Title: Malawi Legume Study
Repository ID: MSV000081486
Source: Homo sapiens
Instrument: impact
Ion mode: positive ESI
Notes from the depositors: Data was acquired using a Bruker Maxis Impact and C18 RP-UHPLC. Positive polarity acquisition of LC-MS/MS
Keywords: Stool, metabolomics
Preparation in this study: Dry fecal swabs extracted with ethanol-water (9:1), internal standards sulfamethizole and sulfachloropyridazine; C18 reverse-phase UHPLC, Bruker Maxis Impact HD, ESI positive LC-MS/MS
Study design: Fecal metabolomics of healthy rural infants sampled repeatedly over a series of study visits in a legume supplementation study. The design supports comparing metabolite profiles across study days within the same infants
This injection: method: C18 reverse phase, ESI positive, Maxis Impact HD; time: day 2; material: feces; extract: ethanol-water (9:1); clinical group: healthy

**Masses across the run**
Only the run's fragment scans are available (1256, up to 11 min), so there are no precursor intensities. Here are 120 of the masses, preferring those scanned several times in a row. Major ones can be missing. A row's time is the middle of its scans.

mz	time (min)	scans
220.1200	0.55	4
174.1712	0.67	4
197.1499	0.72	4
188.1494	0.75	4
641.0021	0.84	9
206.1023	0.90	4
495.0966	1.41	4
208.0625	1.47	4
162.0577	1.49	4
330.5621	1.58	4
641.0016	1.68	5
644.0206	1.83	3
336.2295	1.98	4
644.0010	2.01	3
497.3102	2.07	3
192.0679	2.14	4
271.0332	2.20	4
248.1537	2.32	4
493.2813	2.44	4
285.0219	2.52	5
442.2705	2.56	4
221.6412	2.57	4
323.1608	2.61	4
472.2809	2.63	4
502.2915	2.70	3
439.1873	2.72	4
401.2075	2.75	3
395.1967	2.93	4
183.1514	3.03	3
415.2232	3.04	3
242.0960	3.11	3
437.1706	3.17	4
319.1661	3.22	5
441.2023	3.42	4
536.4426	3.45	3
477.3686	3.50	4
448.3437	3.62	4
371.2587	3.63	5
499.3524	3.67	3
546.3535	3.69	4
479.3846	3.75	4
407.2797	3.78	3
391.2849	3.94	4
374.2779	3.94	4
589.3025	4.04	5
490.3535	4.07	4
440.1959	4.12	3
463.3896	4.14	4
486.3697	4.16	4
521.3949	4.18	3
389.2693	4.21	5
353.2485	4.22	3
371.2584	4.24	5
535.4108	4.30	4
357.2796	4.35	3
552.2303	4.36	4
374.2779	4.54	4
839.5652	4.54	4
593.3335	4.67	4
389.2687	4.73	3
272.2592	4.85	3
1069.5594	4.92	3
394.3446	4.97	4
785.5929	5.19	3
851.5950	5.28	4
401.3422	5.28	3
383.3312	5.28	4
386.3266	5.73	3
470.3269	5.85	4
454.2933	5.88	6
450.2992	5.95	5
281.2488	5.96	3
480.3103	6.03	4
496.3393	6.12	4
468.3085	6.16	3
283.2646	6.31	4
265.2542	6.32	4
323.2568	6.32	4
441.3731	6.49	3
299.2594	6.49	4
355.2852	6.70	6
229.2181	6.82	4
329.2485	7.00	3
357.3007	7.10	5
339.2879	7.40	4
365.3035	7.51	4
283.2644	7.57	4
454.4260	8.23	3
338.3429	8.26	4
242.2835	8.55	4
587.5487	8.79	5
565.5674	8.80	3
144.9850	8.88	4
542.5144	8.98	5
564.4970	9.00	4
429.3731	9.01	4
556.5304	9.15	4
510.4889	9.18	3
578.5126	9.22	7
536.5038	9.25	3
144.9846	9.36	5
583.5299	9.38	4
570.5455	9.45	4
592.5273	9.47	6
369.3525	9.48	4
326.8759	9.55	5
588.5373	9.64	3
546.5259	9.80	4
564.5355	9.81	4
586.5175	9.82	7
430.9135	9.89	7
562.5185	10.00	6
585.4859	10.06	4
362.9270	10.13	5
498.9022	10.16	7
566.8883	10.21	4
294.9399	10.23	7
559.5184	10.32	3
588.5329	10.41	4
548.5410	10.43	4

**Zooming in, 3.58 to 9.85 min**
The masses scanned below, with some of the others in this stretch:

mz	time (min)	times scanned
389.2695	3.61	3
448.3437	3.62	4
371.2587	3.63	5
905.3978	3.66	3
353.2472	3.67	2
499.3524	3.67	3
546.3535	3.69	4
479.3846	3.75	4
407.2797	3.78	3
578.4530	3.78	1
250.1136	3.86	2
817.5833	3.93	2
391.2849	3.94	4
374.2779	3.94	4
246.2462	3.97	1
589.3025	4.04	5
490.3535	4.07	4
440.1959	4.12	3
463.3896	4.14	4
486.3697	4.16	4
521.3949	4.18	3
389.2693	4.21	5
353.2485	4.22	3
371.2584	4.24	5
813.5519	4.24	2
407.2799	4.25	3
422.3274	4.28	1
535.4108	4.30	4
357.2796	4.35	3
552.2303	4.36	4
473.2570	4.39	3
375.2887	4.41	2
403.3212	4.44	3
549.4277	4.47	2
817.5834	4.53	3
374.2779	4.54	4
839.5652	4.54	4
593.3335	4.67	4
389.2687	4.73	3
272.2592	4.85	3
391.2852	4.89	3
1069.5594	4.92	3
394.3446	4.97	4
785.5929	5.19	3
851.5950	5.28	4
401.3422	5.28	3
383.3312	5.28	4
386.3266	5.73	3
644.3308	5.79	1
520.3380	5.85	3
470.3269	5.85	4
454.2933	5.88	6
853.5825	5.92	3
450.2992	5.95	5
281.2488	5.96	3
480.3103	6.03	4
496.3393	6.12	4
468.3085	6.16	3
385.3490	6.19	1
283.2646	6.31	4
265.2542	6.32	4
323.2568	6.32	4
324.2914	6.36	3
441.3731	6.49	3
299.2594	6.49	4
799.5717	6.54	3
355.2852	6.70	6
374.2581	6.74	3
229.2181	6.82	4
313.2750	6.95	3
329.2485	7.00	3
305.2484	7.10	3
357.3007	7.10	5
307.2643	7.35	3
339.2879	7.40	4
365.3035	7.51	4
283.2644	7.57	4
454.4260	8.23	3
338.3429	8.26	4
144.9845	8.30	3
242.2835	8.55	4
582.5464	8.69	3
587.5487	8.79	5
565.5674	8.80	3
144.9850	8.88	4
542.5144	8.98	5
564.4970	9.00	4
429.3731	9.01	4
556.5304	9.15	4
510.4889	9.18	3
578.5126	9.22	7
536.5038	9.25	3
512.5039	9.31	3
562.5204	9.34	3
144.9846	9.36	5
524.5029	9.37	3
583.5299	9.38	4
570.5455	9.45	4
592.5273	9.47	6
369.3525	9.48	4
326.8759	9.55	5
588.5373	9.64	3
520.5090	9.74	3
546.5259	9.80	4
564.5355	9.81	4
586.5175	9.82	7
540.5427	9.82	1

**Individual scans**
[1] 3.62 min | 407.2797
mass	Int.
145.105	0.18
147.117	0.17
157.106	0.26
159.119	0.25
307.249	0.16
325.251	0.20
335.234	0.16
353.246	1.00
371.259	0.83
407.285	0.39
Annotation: Ion formula C24H39O5+; adduct and structure open. (p = 1.00).
Possible structures for C24H38O5 [M+H]+ (probability):
- 3-alpha-7-beta-12-keto, CC(CCC(=O)O)C1CCC2C3C(O)CC4CC(O)CCC4(C)C3CC(=O)C12C: 0.07
- 7-Ketodeoxycholic acid, CC(CCC(=O)O)C1CCC2C3C(=O)CC4CC(O)CCC4(C)C3CC(O)C12C: 0.03
- something else: 0.90
Annotated peaks:
- 371.259 = C24H35O3+ loss of 2 H2O
- 353.246 = C24H33O2+ loss of 3 H2O
- 325.251 = C23H33O+
- 307.249 = C16H35O5+ loss of C8H4
- 147.117 = C11H15+

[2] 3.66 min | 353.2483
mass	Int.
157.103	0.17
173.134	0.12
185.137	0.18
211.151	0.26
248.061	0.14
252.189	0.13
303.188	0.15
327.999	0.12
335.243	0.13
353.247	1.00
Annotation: Best ion formula, uncertain: C24H33O2+. Much of the strong signal is not assigned to this ion.

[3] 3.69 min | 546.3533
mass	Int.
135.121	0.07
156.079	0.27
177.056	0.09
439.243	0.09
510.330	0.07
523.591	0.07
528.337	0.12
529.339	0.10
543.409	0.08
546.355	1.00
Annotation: Ion formula C30H48N3O6+; adduct and structure open. A better scan would help confirm this.

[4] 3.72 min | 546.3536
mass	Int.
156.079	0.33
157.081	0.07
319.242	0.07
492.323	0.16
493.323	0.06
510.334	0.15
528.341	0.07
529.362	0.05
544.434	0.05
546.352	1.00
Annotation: Ion formula C30H48N3O6+; adduct and structure open. (p = 0.98). Class: Steroids and steroid derivatives.
Annotated peaks:
- 546.352 = C30H48N3O6+ precursor
- 528.341 = C30H46N3O5+ loss of H2O
- 510.334 = C30H44N3O4+ loss of 2 H2O
- 492.323 = C30H42N3O3+ loss of 3 H2O
- 319.242 = C24H31+

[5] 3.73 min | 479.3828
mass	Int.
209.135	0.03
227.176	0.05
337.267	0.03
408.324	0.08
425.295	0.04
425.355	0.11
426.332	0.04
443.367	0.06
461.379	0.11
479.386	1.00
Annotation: Best ion formula, uncertain: C28H51N2O4+. A better scan would help confirm this.

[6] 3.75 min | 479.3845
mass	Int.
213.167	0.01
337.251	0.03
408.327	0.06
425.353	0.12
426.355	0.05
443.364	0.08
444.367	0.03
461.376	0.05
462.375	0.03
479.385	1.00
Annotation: [M+H]+ of C28H50N2O4; probably Putrescine-CA, CC(CCC(=O)NCCCCN)C1CCC2C3C(O)CC4CC(O)CCC4(C)C3CC(O)C12C or a near isomer. (p = 0.90). Class: Steroids and steroid derivatives.
Possible structures for C28H50N2O4 [M+H]+ (probability):
- Putrescine-CA, CC(CCC(=O)NCCCCN)C1CCC2C3C(O)CC4CC(O)CCC4(C)C3CC(O)C12C: 0.49
- CC(CCC(=O)NCCCCN)C1CCC2C3C(O)C(O)C4CC(O)CCC4(C)C3CCC12C (in silico): 0.03
- something else: 0.48
Annotated peaks:
- 479.385 = C28H51N2O4+ precursor
- 461.376 = C28H49N2O3+ loss of H2O
- 443.364 = C28H47N2O2+ loss of 2 H2O
- 425.353 = C28H45N2O+ loss of 3 H2O
- 408.327 = C28H42NO+
- 337.251 = C19H33N2O3+ loss of C9H18O

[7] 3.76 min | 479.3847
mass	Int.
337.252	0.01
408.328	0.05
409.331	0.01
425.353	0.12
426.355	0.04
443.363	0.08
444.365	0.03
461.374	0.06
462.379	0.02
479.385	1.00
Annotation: [M+H]+ of C28H50N2O4: Putrescine-CA, CC(CCC(=O)NCCCCN)C1CCC2C3C(O)CC4CC(O)CCC4(C)C3CC(O)C12C, or an isomer much like it. (p = 0.90). Class: Steroids and steroid derivatives.
Possible structures for C28H50N2O4 [M+H]+ (probability):
- Putrescine-CA, CC(CCC(=O)NCCCCN)C1CCC2C3C(O)CC4CC(O)CCC4(C)C3CC(O)C12C: 0.49
- CC(CCC(=O)NCCCCN)C1CCC2C3C(O)C(O)C4CC(O)CCC4(C)C3CCC12C (in silico): 0.03
- something else: 0.48
Annotated peaks:
- 479.385 = C28H51N2O4+ precursor
- 461.374 = C28H49N2O3+ loss of H2O
- 443.363 = C28H47N2O2+ loss of 2 H2O
- 425.353 = C28H45N2O+ loss of 3 H2O
- 408.328 = C28H42NO+

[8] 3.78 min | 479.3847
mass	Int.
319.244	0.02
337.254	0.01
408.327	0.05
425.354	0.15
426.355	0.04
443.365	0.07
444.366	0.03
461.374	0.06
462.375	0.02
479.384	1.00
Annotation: [M+H]+ of C28H50N2O4. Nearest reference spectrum Putrescine-CA, CC(CCC(=O)NCCCCN)C1CCC2C3C(O)CC4CC(O)CCC4(C)C3CC(O)C12C; the fit is partial, so an isomer is as likely.
Annotated peaks:
- 479.384 = C28H51N2O4+ precursor
- 461.374 = C28H49N2O3+ loss of H2O
- 443.365 = C28H47N2O2+ loss of 2 H2O
- 425.354 = C28H45N2O+ loss of 3 H2O
- 408.327 = C28H42NO+

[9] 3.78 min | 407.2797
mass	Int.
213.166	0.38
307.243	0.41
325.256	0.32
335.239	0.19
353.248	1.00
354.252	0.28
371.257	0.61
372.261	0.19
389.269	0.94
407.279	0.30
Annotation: [M+H]+ of C24H38O5; best candidate, uncertain: 3-alpha-7-beta-12-keto, CC(CCC(=O)O)C1CCC2C3C(O)CC4CC(O)CCC4(C)C3CC(=O)C12C. (p = 0.56).
Possible structures for C24H38O5 [M+H]+ (probability):
- 3-alpha-7-beta-12-keto, CC(CCC(=O)O)C1CCC2C3C(O)CC4CC(O)CCC4(C)C3CC(=O)C12C: 0.56
- 3alpha,12beta-Dihydroxy-11-oxo-5beta-cholan-24-oic Acid, CC(CCC(=O)O)C1CCC2C3CCC4CC(O)CCC4(C)C3C(=O)C(O)C12C: 0.05
- CC(CCC(=O)O)C1CC(=O)C2C3CCC4CC(O)CCC4(C)C3CC(O)C12C: 0.04
- something else: 0.35
Annotated peaks:
- 407.279 = C24H39O5+ precursor
- 389.269 = C24H37O4+ loss of H2O
- 371.257 = C24H35O3+ loss of 2 H2O
- 353.248 = C24H33O2+ loss of 3 H2O
- 335.239 = C24H31O+
- 307.243 = C23H31+

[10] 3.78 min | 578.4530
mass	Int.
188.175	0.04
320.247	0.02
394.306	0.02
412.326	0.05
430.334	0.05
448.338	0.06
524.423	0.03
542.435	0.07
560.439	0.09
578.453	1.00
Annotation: Best ion formula, uncertain: C33H60N3O5+.

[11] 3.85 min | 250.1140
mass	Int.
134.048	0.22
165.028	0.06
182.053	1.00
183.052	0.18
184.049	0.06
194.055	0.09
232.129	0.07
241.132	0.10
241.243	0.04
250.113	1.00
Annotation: Best ion formula, uncertain: C11H16N5S+. A better scan would help confirm this.

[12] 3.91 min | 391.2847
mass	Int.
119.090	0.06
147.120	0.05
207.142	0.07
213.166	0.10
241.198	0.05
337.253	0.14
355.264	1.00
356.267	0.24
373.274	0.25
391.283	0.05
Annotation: Ion formula C24H39O4+; adduct and structure open. A better scan would help confirm this. (p = 0.98).
Annotated peaks:
- 391.283 = C24H39O4+ precursor
- 373.274 = C24H37O3+ loss of H2O
- 355.264 = C24H35O2+ loss of 2 H2O
- 337.253 = C24H33O+ loss of 3 H2O

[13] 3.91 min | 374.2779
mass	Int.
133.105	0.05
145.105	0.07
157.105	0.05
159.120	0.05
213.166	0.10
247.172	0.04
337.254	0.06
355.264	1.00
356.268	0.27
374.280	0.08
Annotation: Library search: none. Tentative formulas, best first: C22H36N3O2+ 0.27.

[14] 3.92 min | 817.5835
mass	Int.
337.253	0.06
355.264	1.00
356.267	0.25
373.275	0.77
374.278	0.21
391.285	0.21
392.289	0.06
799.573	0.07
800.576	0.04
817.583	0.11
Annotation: Ion formula C48H81O10+; adduct and structure open. (p = 1.00).
Annotated peaks:
- 817.583 = C48H81O10+ precursor
- 799.573 = C48H79O9+ loss of H2O
- 391.285 = C24H39O4+
- 373.275 = C24H37O3+
- 355.264 = C24H35O2+
- 337.253 = C24H33O+

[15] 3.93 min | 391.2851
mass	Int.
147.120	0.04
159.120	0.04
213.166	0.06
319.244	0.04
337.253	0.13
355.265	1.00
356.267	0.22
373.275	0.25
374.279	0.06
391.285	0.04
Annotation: Ion formula C24H39O4+; adduct and structure open. A better scan would help confirm this. (p = 0.98).
Annotated peaks:
- 391.285 = C24H39O4+ precursor
- 373.275 = C24H37O3+ loss of H2O
- 355.265 = C24H35O2+ loss of 2 H2O
- 337.253 = C24H33O+ loss of 3 H2O
- 319.244 = C24H31+

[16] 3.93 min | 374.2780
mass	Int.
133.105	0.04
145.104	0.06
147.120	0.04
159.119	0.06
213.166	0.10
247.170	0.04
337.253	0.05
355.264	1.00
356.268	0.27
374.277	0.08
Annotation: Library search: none. Tentative formulas, best first: C22H36N3O2+ 0.64. Top candidate: [M+H]+ of C22H35N3O2. Assuming C22H36N3O2+: fragment formulas: 247.170 C16H23O2+, 213.166 C16H21+.

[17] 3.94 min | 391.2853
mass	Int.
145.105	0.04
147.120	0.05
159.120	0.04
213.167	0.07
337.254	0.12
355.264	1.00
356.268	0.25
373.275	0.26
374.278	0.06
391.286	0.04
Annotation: Ion formula C24H39O4+; adduct and structure open. A better scan would help confirm this. (p = 0.98).
Annotated peaks:
- 391.286 = C24H39O4+ precursor
- 373.275 = C24H37O3+ loss of H2O
- 355.264 = C24H35O2+ loss of 2 H2O
- 337.254 = C24H33O+ loss of 3 H2O

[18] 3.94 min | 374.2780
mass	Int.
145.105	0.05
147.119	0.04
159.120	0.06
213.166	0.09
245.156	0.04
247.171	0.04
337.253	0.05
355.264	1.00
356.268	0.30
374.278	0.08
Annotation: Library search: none. Tentative formulas, best first: C22H36N3O2+ 0.57. Top candidate: [M+H]+ of C22H35N3O2.

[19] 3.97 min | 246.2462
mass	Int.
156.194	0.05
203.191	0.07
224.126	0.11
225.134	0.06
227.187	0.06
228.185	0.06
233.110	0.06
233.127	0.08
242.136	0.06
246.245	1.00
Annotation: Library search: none. Formula: undetermined.

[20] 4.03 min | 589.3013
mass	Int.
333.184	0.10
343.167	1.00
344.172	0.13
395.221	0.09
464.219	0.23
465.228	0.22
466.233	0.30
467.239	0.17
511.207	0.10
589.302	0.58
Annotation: Best ion formula, uncertain: C33H41N4O6+. (p = 0.65). Class: Tetrapyrroles and derivatives.
Possible structures for C33H40N4O6 [M+H]+ (probability):
- C=CC1=C(C)C(CC2=NC(=Cc3[nH]c(CC4NC(=O)C(C)=C4CC)c(C)c3CCC(=O)O)C(CCC(=O)O)=C2C)NC1=O: 0.43
- C=CC1=C(C)C(=O)NC1CC1=NC(=Cc2[nH]c(CC3NC(=O)C(CC)=C3C)c(C)c2CCC(=O)O)C(CCC(=O)O)=C1C: 0.03
- something else: 0.54
Annotated peaks:
- 589.302 = C33H41N4O6+ precursor
- 466.233 = C26H32N3O5+ loss of C7H9NO
- 465.228 = C28H33O6+ loss of C5H8N4

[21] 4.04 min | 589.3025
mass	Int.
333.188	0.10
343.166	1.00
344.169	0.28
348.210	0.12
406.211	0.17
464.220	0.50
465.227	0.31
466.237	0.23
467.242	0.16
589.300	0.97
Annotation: [M+H]+ of C33H40N4O6; best candidate, uncertain: C=CC1=C(C)C(CC2=NC(=Cc3[nH]c(CC4NC(=O)C(C)=C4CC)c(C)c3CCC(=O)O)C(CCC(=O)O)=C2C)NC1=O. A better scan would help confirm this. (p = 0.58).
Possible structures for C33H40N4O6 [M+H]+ (probability):
- C=CC1=C(C)C(CC2=NC(=Cc3[nH]c(CC4NC(=O)C(C)=C4CC)c(C)c3CCC(=O)O)C(CCC(=O)O)=C2C)NC1=O: 0.58
- something else: 0.42
Annotated peaks:
- 589.300 = C33H41N4O6+ precursor
- 465.227 = C28H33O6+ loss of C5H8N4
- 406.211 = C24H28N3O3+ loss of C9H13NO3
- 348.210 = C22H26N3O+
- 343.166 = C19H23N2O4+

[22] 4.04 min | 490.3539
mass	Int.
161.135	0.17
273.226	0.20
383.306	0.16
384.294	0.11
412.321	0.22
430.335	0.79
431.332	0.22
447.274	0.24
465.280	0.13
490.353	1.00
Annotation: Best ion formula, uncertain: C29H48NO5+. (p = 0.89). Class: Steroids and steroid derivatives.
Annotated peaks:
- 490.353 = C29H48NO5+ precursor
- 430.335 = C27H44NO3+ loss of C2H4O2
- 412.321 = C27H42NO2+ loss of C2H6O3

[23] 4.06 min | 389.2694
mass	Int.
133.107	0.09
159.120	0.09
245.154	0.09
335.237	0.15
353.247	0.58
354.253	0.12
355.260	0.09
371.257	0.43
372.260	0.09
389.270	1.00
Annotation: Ion formula C24H37O4+; adduct and structure open. (p = 1.00). Class: Steroids and steroid derivatives.
Annotated peaks:
- 389.270 = C24H37O4+ precursor
- 371.257 = C24H35O3+ loss of H2O
- 353.247 = C24H33O2+ loss of 2 H2O
- 335.237 = C24H31O+ loss of 3 H2O
- 245.154 = C16H21O2+ loss of C8H16O2

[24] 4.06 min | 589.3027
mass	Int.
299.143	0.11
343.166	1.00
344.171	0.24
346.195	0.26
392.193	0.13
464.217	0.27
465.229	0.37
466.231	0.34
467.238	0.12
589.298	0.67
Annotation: C33H41N4O6+; most likely C33H40N4O6 as [M+H]+. No structure assigned. (p = 0.93).
Possible structures for C33H40N4O6 [M+H]+ (probability):
- C=CC1=C(C)C(CC2=NC(=Cc3[nH]c(CC4NC(=O)C(C)=C4CC)c(C)c3CCC(=O)O)C(CCC(=O)O)=C2C)NC1=O: 0.50
- something else: 0.50
Annotated peaks:
- 589.298 = C33H41N4O6+ precursor
- 466.231 = C26H32N3O5+ loss of C7H9NO
- 465.229 = C28H33O6+ loss of C5H8N4
- 464.217 = C26H30N3O5+ loss of C7H11NO
- 346.195 = C15H28N3O6+
- 343.166 = C19H23N2O4+
- 299.143 = C22H19O+

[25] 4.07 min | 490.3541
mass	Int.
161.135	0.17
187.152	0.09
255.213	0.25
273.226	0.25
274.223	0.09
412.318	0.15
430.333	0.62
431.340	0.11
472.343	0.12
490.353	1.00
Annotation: Ion formula C29H48NO5+; adduct and structure open.

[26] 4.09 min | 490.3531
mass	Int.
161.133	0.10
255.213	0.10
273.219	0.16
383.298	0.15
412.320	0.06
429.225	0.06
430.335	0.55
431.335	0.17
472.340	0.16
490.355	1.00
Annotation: Best ion formula, uncertain: C29H48NO5+. (p = 0.87).
Annotated peaks:
- 490.355 = C29H48NO5+ precursor
- 472.340 = C29H46NO4+ loss of H2O
- 430.335 = C27H44NO3+ loss of C2H4O2
- 412.320 = C27H42NO2+ loss of C2H6O3
- 273.219 = C19H29O+
- 255.213 = C19H27+
- 161.133 = C12H17+

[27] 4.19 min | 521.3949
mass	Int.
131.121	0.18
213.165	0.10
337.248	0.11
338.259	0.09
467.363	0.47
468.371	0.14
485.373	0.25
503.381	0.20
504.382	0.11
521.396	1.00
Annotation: C30H53N2O5+; most likely C30H52N2O5 as [M+H]+. No structure assigned. (p = 0.98).
Possible structures for C30H52N2O5 [M+H]+ (probability):
- CC(=O)NCCCCNC1CCC2(C)C(C1)CC(O)C1C2CC(O)C2(C)C(C(C)CCC(=O)O)CCC12: 0.17
- N-acetyl-putrescine-CA, CC(=O)NCCCCNC(=O)CCC(C)C1CCC2C3C(O)CC4CC(O)CCC4(C)C3CC(O)C12C (in silico): 0.14
- CCCNC(=O)CCNC(=O)CCC(C)C1CCC2C3C(O)CC4CC(O)CCC4(C)C3CC(O)C12C: 0.03
- something else: 0.66
Annotated peaks:
- 521.396 = C30H53N2O5+ precursor
- 503.381 = C30H51N2O4+ loss of H2O
- 485.373 = C30H49N2O3+ loss of 2 H2O
- 467.363 = C30H47N2O2+ loss of 3 H2O
- 337.248 = C19H33N2O3+ loss of C11H20O2
- 213.165 = C16H21+

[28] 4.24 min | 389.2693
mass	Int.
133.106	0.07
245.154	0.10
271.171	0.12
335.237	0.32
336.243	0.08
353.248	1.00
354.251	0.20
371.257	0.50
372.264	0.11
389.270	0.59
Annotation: Ion formula C24H37O4+; adduct and structure open. (p = 1.00).
Annotated peaks:
- 389.270 = C24H37O4+ precursor
- 371.257 = C24H35O3+ loss of H2O
- 353.248 = C24H33O2+ loss of 2 H2O
- 335.237 = C24H31O+ loss of 3 H2O
- 271.171 = C18H23O2+ loss of C6H14O2
- 245.154 = C16H21O2+ loss of C8H16O2

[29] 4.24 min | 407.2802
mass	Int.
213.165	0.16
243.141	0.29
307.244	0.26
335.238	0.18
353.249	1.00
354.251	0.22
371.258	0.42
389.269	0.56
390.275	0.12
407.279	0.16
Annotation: Tentative: 3-alpha-7-beta-12-keto (C24H38O5, [M+H]+), CC(CCC(=O)O)C1CCC2C3C(O)CC4CC(O)CCC4(C)C3CC(=O)C12C, or a close isomer.
Annotated peaks:
- 407.279 = C24H39O5+ precursor
- 389.269 = C24H37O4+ loss of H2O
- 371.258 = C24H35O3+ loss of 2 H2O
- 353.249 = C24H33O2+ loss of 3 H2O
- 335.238 = C24H31O+
- 307.244 = C23H31+
- 213.165 = C16H21+ loss of C8H18O5

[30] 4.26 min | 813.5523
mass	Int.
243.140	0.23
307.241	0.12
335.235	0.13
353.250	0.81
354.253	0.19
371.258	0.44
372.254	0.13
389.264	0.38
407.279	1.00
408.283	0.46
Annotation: Comes out with scan 29, and the two masses fit one molecule, C24H38O5, as [M+H]+ there and [2M+H]+ here. The ion is then C48H77O10+.
Annotated peaks:
- 407.279 = C24H39O5+
- 371.258 = C24H35O3+
- 353.250 = C24H33O2+
- 335.235 = C24H31O+
- 307.241 = C23H31+

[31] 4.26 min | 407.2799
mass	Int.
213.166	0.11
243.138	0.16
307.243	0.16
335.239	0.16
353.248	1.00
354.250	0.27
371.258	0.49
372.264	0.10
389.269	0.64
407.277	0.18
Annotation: C24H38O5, [M+H]+: 3-alpha-7-beta-12-keto or an isomer (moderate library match). CC(CCC(=O)O)C1CCC2C3C(O)CC4CC(O)CCC4(C)C3CC(=O)C12C Ambiguous: 7-Ketodeoxycholic acid (CC(CCC(=O)O)C1CCC2C3C(=O)CC4CC(O)CCC4(C)C3CC(O)C12C) fits too.
Annotated peaks:
- 407.277 = C24H39O5+ precursor
- 389.269 = C24H37O4+ loss of H2O
- 371.258 = C24H35O3+ loss of 2 H2O
- 353.248 = C24H33O2+ loss of 3 H2O
- 335.239 = C24H31O+
- 307.243 = C23H31+

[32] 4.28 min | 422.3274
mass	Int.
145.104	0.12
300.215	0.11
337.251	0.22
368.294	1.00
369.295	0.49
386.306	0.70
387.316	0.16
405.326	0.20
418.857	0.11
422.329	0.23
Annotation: Ion formula C25H44NO4+; adduct and structure open. (p = 0.92).
Annotated peaks:
- 422.329 = C25H44NO4+ precursor
- 386.306 = C25H40NO2+ loss of 2 H2O
- 368.294 = C25H38NO+ loss of 3 H2O
- 337.251 = C24H33O+
- 300.215 = C16H30NO4+ loss of C9H14

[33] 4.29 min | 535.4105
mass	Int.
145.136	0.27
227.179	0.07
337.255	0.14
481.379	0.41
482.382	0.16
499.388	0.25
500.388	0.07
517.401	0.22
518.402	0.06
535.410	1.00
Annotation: C31H55N2O5+; most likely C31H54N2O5 as [M+H]+. No structure assigned. (p = 0.94).
Possible structures for C31H54N2O5 [M+H]+ (probability):
- N-acetyl-cadaverine-CA, CC(=O)NCCCCCNC(=O)CCC(C)C1CCC2C3C(O)CC4CC(O)CCC4(C)C3CC(O)C12C (in silico): 0.10
- CC(=O)NCCCCCNC(=O)CCC(C)C1CCC2C3C(O)C(O)C4CC(O)CCC4(C)C3CCC12C (in silico): 0.04
- something else: 0.86
Annotated peaks:
- 535.410 = C31H55N2O5+ precursor
- 517.401 = C31H53N2O4+ loss of H2O
- 499.388 = C31H51N2O3+ loss of 2 H2O
- 481.379 = C31H49N2O2+ loss of 3 H2O
- 227.179 = C17H23+

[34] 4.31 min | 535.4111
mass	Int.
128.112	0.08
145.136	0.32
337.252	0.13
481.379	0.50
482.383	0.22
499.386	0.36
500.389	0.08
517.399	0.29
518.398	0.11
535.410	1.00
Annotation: C31H55N2O5+; most likely C31H54N2O5 as [M+H]+. No structure assigned. (p = 0.94).
Possible structures for C31H54N2O5 [M+H]+ (probability):
- N-acetyl-cadaverine-CA, CC(=O)NCCCCCNC(=O)CCC(C)C1CCC2C3C(O)CC4CC(O)CCC4(C)C3CC(O)C12C (in silico): 0.10
- CC(=O)NCCCCCNC(=O)CCC(C)C1CCC2C3C(O)C(O)C4CC(O)CCC4(C)C3CCC12C (in silico): 0.04
- something else: 0.86
Annotated peaks:
- 535.410 = C31H55N2O5+ precursor
- 517.399 = C31H53N2O4+ loss of H2O
- 499.386 = C31H51N2O3+ loss of 2 H2O
- 481.379 = C31H49N2O2+ loss of 3 H2O

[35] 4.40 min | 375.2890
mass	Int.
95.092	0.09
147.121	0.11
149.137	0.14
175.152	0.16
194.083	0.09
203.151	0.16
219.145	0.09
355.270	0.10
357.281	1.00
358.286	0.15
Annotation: Ion formula C24H39O3+; adduct and structure open. (p = 1.00).
Annotated peaks:
- 357.281 = C24H37O2+ loss of H2O

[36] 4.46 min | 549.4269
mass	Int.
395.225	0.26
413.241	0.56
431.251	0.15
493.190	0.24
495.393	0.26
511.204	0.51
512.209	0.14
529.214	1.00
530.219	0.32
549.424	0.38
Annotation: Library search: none. Formula: undetermined. Mass differences fit 3 H2O to 495.393.

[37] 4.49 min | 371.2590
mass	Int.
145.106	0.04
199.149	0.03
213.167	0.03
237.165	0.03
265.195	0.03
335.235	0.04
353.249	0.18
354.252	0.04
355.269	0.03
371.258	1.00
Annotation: This mass peaks at the same time as that of scan 29, and the two masses fit one molecule, C24H38O5, as [M+H]+ there and [M+H-2H2O]+ here. The ion is then C24H35O3+.
Annotated peaks:
- 371.258 = C24H35O3+ precursor
- 353.249 = C24H33O2+ loss of H2O
- 335.235 = C24H31O+ loss of 2 H2O
- 265.195 = C20H25+ loss of C4H10O3
- 237.165 = C18H21+ loss of C6H14O3
- 199.149 = C15H19+ loss of C9H16O3

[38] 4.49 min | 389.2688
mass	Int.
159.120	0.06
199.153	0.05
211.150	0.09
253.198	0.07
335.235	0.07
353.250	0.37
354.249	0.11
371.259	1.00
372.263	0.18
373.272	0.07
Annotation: Ion formula C24H37O4+; adduct and structure open. (p = 1.00).
Possible structures (probability):
- 3beta-Hydroxy-11-oxo-5beta-chol-8-en-24-oic Acid, CC(CCC(=O)O)C1CCC2C3=C(C(=O)CC21C)C1(C)CCC(O)CC1CC3 as [M+H]+: 0.04
- 3,12-Diketocholanic acid, CC(CCC(=O)O)C1CCC2C3CCC4CC(=O)CCC4(C)C3CC(=O)C12C as [M+H]+: 0.04
- 3beta,7alpha,12alpha-Trihydroxychol-5-en-24-oic Acid, CC(CCC(=O)O)C1CCC2C3C(O)C=C4CC(O)CCC4(C)C3CC(O)C12C as [M+H-H2O]+: 0.03
- something else: 0.89
Annotated peaks:
- 371.259 = C24H35O3+ loss of H2O
- 353.250 = C24H33O2+ loss of 2 H2O
- 335.235 = C24H31O+ loss of 3 H2O
- 211.150 = C16H19+ loss of C8H18O4

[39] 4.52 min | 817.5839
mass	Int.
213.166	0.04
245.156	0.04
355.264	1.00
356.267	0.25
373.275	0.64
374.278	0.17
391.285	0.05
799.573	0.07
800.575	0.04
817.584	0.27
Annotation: Ion formula C48H81O10+; adduct and structure open. (p = 1.00). Class: Steroids and steroid derivatives.
Annotated peaks:
- 817.584 = C48H81O10+ precursor
- 799.573 = C48H79O9+ loss of H2O
- 391.285 = C24H39O4+
- 373.275 = C24H37O3+
- 355.264 = C24H35O2+

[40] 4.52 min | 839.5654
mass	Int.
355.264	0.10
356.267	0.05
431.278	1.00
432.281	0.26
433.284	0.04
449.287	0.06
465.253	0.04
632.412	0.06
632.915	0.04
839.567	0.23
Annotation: Ion formula C48H80NaO10+; adduct and structure open. (p = 1.00).
Annotated peaks:
- 839.567 = C48H80NaO10+ precursor
- 355.264 = C24H35O2+

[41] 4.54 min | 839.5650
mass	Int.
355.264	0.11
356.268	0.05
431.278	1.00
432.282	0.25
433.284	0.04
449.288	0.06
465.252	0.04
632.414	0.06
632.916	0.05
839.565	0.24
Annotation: Ion formula C48H80NaO10+; adduct and structure open. (p = 1.00).
Annotated peaks:
- 839.565 = C48H80NaO10+ precursor
- 465.252 = C25H37O8+

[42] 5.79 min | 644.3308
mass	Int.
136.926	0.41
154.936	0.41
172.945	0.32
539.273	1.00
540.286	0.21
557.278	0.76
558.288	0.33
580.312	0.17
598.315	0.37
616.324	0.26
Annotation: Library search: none. Formula: undetermined. Mass differences fit CH2O2 + H2O to 580.312.

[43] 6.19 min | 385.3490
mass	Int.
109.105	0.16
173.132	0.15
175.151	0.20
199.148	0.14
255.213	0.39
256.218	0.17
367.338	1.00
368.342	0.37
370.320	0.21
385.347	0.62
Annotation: Best ion formula, uncertain: C27H45O+. (p = 0.84).
Annotated peaks:
- 385.347 = C27H45O+ precursor
- 367.338 = C27H43+ loss of H2O
- 255.213 = C19H27+ loss of C8H18O
- 199.148 = C15H19+ loss of C12H26O
- 173.132 = C13H17+

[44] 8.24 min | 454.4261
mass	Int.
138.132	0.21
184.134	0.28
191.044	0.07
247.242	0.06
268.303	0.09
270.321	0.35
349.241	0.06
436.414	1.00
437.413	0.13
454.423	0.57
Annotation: Ion formula C28H56NO3+; adduct and structure open. (p = 0.92).
Annotated peaks:
- 454.423 = C28H56NO3+ precursor
- 436.414 = C28H54NO2+ loss of H2O
- 247.242 = C18H31+
- 184.134 = C10H18NO2+

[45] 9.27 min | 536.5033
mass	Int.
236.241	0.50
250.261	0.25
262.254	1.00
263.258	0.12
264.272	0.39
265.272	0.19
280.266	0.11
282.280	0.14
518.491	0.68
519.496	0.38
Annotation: [M+H]+ of Cer 34:2;O2, C34H65NO3 (rule-based lipid annotation). Sum composition; the individual chains are not resolved.
Annotated peaks:
- 518.491 = C34H64NO2+ loss of H2O
- 282.280 = C18H36NO+
- 280.266 = C18H34NO+
- 262.254 = C18H32N+

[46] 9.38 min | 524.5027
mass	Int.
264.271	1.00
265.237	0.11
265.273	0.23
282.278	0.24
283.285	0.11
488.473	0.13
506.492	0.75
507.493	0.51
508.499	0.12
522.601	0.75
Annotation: [M+H]+ of Cer 18:1;O2/15:0, C33H65NO3 (rule-based lipid annotation). Double-bond positions are not determined.
Annotated peaks:
- 506.492 = C33H64NO2+ loss of H2O
- 282.278 = C18H36NO+

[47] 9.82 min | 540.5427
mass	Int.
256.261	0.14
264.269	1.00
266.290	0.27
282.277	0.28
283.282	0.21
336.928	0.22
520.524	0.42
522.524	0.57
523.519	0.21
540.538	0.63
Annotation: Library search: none. Formula: undetermined.

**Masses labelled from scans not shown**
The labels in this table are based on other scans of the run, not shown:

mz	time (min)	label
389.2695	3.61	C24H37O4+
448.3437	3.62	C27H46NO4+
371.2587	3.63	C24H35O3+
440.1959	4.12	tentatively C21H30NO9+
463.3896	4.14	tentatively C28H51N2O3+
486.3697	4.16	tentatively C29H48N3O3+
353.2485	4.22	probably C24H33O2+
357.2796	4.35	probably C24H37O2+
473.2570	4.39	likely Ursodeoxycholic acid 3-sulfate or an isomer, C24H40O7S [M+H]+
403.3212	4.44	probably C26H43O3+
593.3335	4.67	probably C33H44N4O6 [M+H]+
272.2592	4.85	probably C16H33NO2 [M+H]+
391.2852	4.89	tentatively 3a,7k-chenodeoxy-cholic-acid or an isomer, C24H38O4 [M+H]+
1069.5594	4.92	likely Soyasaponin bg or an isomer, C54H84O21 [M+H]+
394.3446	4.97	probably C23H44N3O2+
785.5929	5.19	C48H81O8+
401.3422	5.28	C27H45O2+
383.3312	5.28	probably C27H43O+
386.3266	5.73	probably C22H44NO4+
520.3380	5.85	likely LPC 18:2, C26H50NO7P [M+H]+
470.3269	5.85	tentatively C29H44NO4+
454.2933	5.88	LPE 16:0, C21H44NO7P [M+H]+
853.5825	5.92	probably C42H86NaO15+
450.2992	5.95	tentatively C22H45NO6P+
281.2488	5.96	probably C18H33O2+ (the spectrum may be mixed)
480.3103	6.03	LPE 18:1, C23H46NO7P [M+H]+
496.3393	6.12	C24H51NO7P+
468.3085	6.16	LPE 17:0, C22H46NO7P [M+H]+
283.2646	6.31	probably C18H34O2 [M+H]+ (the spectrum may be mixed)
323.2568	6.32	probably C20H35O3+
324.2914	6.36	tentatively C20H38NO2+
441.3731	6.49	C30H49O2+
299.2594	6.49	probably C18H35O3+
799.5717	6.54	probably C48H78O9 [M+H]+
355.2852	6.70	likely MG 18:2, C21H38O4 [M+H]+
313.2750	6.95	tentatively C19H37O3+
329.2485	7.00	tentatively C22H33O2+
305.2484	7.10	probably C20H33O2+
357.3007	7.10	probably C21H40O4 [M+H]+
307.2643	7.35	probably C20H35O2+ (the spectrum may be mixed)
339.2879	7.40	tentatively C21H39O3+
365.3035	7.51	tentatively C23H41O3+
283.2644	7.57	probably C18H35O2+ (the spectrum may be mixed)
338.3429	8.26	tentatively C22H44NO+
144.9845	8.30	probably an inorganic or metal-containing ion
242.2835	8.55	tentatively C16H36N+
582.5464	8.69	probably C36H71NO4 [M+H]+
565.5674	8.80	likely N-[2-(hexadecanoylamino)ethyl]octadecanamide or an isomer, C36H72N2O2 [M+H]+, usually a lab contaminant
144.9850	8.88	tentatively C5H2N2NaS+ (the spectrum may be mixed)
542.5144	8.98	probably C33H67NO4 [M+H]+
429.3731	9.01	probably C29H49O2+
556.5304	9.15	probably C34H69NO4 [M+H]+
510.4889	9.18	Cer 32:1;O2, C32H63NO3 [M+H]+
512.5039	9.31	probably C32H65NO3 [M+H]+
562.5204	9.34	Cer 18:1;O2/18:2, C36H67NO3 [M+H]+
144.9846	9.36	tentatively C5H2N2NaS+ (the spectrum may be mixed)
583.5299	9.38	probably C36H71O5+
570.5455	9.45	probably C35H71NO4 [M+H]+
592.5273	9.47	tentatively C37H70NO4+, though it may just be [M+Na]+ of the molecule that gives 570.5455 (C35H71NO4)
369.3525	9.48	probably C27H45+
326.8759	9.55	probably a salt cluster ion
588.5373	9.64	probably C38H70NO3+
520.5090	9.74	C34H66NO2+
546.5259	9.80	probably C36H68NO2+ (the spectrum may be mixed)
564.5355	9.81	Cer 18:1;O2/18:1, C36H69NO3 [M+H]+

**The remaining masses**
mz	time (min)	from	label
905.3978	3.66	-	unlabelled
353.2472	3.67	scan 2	tentatively C24H33O2+ (the spectrum may be mixed)
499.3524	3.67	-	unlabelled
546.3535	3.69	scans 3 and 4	probably C30H48N3O6+
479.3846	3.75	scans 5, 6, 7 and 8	likely Putrescine-CA or an isomer, C28H50N2O4 [M+H]+
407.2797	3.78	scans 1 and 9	tentatively 3-alpha-7-beta-12-keto, C24H38O5 [M+H]+
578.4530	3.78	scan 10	tentatively C33H60N3O5+
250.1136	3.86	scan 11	tentatively C11H16N5S+
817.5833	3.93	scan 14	C48H81O10+
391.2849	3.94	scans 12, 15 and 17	probably C24H39O4+
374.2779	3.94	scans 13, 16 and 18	unlabelled
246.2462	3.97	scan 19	unlabelled
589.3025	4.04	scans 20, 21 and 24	tentatively C=CC1=C(C)C(CC2=NC(=Cc3[nH]c(CC4NC(=O)C(C)=C4CC)c(C)c3CCC(=O)O)C(CCC(=O)O)=C2C)NC1=O, C33H40N4O6 [M+H]+
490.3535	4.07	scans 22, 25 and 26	tentatively C29H48NO5+
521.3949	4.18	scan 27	probably C30H52N2O5 [M+H]+
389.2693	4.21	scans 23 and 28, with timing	probably [M+H-H2O]+ of the molecule that gives 407.2799 (tentatively 3-alpha-7-beta-12-keto or an isomer)
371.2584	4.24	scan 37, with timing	probably [M+H-2H2O]+ of the molecule that gives 407.2799 (tentatively 3-alpha-7-beta-12-keto or an isomer)
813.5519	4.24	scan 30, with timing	probably [2M+H]+ of the molecule that gives 407.2799 (tentatively 3-alpha-7-beta-12-keto or an isomer)
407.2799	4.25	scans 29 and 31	tentatively 3-alpha-7-beta-12-keto or an isomer, C24H38O5 [M+H]+
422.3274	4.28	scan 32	C25H44NO4+
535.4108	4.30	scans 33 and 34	probably C31H54N2O5 [M+H]+
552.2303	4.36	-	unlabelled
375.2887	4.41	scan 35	C24H39O3+
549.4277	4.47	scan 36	unlabelled
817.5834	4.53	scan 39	C48H81O10+
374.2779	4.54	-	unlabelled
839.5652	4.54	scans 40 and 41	C48H80NaO10+
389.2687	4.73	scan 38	C24H37O4+
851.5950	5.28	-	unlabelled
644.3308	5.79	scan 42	unlabelled
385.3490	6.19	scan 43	tentatively C27H45O+
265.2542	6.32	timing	probably [M+H-H2O]+ of the molecule that gives 283.2646 (C18H34O2)
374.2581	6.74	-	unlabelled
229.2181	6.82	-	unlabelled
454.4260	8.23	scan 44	C28H56NO3+
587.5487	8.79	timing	probably [M+Na]+ of the molecule that gives 565.5674 (likely N-[2-(hexadecanoylamino)ethyl]octadecanamide or an isomer), usually a lab contaminant
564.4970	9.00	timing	probably [M+Na]+ of the molecule that gives 542.5144 (C33H67NO4)
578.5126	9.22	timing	probably [M+Na]+ of the molecule that gives 556.5304 (C34H69NO4)
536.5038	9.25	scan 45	Cer 34:2;O2, C34H65NO3 [M+H]+
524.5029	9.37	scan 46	Cer 18:1;O2/15:0, C33H65NO3 [M+H]+
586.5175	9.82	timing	probably [M+Na]+ of the molecule that gives 564.5355 (Cer 18:1;O2/18:1)
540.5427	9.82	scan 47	unlabelled

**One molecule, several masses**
- At 4.25 min, 4 masses probably come from one molecule, tentatively 3-alpha-7-beta-12-keto or an isomer (C24H38O5): 407.2799 [M+H]+, 389.2693 [M+H-H2O]+, 371.2584 [M+H-2H2O]+ and 813.5519 [2M+H]+.
- At 6.31 min, 2 masses probably come from one molecule, C18H34O2: 283.2646 [M+H]+ and 265.2542 [M+H-H2O]+.
- At 8.80 min, 2 masses probably come from one molecule, likely N-[2-(hexadecanoylamino)ethyl]octadecanamide or an isomer (C36H72N2O2), usually a lab contaminant: 565.5674 [M+H]+ and 587.5487 [M+Na]+.
- At 8.98 min, 2 masses probably come from one molecule, C33H67NO4: 542.5144 [M+H]+ and 564.4970 [M+Na]+.
- At 9.15 min, 2 masses probably come from one molecule, C34H69NO4: 556.5304 [M+H]+ and 578.5126 [M+Na]+.
- At 9.81 min, 2 masses probably come from one molecule, Cer 18:1;O2/18:1 (C36H69NO3): 564.5355 [M+H]+ and 586.5175 [M+Na]+.